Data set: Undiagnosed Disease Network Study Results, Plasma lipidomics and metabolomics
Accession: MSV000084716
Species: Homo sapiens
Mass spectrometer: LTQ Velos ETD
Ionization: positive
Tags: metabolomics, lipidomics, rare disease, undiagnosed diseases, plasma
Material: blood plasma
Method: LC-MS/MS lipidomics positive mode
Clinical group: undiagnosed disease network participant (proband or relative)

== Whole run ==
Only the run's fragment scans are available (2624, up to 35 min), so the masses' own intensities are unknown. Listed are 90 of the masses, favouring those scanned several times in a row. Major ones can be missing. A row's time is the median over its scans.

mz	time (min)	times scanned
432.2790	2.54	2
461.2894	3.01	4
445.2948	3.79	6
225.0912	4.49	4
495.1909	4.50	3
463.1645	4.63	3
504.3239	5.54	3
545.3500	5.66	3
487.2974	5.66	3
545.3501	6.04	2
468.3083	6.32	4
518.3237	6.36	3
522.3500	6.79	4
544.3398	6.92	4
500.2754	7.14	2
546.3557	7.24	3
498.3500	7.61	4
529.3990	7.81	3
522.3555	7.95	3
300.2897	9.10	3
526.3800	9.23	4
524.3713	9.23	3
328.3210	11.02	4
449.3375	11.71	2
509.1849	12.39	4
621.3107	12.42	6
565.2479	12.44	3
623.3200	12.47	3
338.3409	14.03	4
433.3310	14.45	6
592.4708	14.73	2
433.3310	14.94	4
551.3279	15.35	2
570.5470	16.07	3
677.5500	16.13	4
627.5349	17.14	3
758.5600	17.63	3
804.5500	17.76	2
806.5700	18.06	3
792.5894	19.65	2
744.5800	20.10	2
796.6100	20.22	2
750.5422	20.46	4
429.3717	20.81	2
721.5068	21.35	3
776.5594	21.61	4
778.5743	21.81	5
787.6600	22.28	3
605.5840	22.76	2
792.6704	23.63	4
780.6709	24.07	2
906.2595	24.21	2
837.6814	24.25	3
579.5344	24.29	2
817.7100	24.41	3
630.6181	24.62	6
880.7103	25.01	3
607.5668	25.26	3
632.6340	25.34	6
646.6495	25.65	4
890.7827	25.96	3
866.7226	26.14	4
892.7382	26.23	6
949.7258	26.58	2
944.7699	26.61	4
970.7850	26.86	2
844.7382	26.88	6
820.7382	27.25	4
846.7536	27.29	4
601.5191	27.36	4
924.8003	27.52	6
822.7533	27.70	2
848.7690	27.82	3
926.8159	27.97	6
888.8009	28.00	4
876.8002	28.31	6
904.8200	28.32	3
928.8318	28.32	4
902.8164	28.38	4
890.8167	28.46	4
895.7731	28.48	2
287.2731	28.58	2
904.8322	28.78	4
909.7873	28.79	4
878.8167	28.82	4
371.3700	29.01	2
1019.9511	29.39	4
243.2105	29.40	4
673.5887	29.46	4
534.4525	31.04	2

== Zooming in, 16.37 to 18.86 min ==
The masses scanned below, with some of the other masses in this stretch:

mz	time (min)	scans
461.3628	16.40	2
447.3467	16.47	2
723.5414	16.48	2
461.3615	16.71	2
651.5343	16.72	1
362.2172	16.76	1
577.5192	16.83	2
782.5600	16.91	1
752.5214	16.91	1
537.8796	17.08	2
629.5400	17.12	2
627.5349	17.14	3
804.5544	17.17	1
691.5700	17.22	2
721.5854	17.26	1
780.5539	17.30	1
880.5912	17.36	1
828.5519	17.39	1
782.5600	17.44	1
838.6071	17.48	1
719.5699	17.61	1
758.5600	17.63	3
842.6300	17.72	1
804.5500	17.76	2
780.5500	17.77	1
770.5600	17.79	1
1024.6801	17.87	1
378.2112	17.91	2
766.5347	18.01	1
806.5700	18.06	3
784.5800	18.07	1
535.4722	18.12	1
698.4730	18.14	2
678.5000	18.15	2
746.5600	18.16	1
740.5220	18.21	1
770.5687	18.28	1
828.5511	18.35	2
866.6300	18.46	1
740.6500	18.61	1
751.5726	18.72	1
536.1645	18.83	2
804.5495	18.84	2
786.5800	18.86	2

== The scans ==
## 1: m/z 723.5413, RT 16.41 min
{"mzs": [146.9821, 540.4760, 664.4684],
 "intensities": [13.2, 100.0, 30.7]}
Tentatively the lipid SM 34:2;O2 (C39H77N2O6P, [M+Na]+). Confidence 0.54.
Assigned peaks: 664.4684 = C36H68NNaO6P+; 146.9821 = C2H5NaO4P+

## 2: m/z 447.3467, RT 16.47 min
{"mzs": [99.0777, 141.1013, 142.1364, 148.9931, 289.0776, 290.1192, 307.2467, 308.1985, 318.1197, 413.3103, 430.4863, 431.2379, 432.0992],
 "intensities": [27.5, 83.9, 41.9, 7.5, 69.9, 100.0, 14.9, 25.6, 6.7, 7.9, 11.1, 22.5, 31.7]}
Best ion formula, uncertain: C28H47O4+. Much of the strong signal is not assigned to this ion.

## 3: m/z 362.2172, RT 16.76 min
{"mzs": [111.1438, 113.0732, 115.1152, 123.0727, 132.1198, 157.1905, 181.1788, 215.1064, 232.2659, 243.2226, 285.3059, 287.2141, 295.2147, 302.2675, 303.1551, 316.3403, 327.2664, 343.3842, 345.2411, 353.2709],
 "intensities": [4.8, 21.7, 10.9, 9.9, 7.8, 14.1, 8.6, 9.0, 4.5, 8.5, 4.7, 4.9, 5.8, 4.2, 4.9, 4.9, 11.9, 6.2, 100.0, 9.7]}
Ion formula C17H32NO7+; adduct and structure open. This scan alone may not settle the call.

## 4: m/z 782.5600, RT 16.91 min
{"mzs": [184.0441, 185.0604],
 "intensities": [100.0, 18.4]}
Best ion formula, uncertain: C44H79NO8P+. What was isolated is the M+2 isotope of that ion. Confidence 0.56.

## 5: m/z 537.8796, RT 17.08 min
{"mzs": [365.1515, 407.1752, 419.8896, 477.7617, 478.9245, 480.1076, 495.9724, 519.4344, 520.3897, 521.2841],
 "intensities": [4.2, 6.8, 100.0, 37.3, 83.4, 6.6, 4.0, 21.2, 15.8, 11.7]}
Likely inorganic or metal-containing ion. This scan alone may not settle the call. Confidence 0.78.

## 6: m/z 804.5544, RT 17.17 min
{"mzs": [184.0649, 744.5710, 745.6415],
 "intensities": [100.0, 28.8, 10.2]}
Best ion formula, uncertain: C46H79NO8P+. Confidence 0.56.

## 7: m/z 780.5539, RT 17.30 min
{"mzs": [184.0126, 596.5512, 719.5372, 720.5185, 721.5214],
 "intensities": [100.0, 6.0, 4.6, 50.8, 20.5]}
Best ion formula, uncertain: C44H79NO8P+. This scan alone may not settle the call. Confidence 0.82.
Assigned peaks: 719.5372 = C43H76O6P+

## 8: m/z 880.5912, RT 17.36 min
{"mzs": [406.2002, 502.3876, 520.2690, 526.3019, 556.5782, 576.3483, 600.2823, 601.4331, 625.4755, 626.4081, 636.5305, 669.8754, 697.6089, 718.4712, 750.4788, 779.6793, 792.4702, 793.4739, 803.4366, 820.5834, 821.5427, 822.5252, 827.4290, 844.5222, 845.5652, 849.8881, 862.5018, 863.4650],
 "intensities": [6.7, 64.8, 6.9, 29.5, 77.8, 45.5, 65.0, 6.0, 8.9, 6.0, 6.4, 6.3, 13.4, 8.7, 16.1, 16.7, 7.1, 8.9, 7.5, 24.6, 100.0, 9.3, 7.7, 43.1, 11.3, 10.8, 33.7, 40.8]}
Best ion formula, uncertain: C45H87NO13P+. This scan alone may not settle the call.

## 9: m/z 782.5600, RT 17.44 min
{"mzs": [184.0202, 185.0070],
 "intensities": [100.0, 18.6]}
Best ion formula, uncertain: C44H79NO8P+. What was isolated is the M+2 isotope of that ion.

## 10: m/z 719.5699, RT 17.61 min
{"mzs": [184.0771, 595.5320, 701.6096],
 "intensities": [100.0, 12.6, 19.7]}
Best ion formula, uncertain: C39H80N2O7P+.

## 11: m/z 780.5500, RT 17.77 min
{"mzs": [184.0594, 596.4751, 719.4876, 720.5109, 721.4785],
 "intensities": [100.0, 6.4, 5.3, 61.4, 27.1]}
Best ion formula, uncertain: C44H79NO8P+.

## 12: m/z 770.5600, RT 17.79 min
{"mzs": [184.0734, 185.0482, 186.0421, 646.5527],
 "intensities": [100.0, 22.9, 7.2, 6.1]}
Best ion formula, uncertain: C43H79NO8P+.

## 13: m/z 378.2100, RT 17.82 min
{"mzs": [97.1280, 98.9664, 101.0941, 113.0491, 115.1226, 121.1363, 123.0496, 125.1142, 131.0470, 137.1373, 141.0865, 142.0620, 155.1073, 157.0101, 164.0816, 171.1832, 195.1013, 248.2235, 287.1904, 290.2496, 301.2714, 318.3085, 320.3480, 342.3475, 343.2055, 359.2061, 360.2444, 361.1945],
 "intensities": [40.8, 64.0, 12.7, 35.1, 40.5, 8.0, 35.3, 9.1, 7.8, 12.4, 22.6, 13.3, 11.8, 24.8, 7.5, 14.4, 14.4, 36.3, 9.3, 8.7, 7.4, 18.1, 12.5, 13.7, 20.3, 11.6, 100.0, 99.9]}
Fragments with one fitting formula: 155.1073 C9H15O2+, 115.1226 C6H15N2+. Formula: undetermined. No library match.

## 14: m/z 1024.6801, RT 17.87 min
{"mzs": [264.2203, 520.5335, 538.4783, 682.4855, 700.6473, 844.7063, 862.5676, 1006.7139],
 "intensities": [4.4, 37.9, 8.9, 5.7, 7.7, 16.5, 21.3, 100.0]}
Best ion formula, uncertain: C52H98NO18+. This scan alone may not settle the call. Much of the strong signal is not assigned to this ion.

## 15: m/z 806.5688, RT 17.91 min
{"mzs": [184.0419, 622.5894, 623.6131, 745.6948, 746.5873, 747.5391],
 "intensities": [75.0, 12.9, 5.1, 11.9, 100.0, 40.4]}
Best ion formula, uncertain: C46H81NO8P+. This scan alone may not settle the call.

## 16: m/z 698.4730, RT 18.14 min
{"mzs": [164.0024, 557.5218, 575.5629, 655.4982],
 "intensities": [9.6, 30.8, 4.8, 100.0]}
Ion formula C36H70NNaO8P+; adduct and structure open. This scan alone may not settle the call.

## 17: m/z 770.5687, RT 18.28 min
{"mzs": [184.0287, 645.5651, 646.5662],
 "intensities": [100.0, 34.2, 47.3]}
Best ion formula, uncertain: C43H81NO8P+. Confidence 0.68.
Assigned peaks: 184.0287 = C8H9O3P+•

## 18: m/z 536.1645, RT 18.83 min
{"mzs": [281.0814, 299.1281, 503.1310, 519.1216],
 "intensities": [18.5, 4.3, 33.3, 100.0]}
Likely siloxane background ion. This scan alone may not settle the call. Confidence 0.93.

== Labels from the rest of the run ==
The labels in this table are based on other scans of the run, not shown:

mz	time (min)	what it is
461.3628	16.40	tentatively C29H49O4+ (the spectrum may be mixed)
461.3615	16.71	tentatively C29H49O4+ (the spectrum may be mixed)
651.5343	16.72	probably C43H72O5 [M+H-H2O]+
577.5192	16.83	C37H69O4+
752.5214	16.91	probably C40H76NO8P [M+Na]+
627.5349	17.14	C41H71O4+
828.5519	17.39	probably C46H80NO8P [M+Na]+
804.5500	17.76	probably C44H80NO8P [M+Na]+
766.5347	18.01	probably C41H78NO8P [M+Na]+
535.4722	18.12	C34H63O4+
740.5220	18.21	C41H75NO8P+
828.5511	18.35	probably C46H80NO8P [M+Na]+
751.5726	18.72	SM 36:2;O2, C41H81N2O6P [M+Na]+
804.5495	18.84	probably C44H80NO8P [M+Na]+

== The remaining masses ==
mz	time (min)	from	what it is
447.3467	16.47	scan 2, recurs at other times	tentatively C28H47O4+ (the spectrum may be mixed) (perhaps background, or a peak's tail)
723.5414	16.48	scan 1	tentatively SM 34:2;O2, C39H77N2O6P [M+Na]+
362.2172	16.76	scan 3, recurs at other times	probably C17H32NO7+ (perhaps background, or a peak's tail)
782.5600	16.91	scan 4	perhaps an isotope peak of C44H79NO8P+
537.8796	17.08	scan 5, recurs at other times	probably an inorganic or metal-containing ion (perhaps background, or a peak's tail)
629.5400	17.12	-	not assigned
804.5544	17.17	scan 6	tentatively C46H79NO8P+
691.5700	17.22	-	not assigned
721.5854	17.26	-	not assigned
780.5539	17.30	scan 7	tentatively C44H79NO8P+
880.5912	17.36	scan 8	tentatively C45H87NO13P+
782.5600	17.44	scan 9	perhaps an isotope peak of C44H79NO8P+
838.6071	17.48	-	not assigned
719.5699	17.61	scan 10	tentatively C39H80N2O7P+
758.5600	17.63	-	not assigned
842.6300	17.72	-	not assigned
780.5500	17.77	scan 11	tentatively C44H79NO8P+
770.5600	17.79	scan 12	perhaps an isotope peak of C43H79NO8P+
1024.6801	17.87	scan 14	tentatively C52H98NO18+ (the spectrum may be mixed)
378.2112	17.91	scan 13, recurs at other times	not assigned (perhaps background, or a peak's tail)
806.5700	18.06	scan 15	tentatively C46H81NO8P+
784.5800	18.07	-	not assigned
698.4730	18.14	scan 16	probably C36H70NNaO8P+
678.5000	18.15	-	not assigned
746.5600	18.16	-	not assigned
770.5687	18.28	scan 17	tentatively C43H81NO8P+
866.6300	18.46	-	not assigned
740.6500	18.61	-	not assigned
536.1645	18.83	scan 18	probably a siloxane background ion
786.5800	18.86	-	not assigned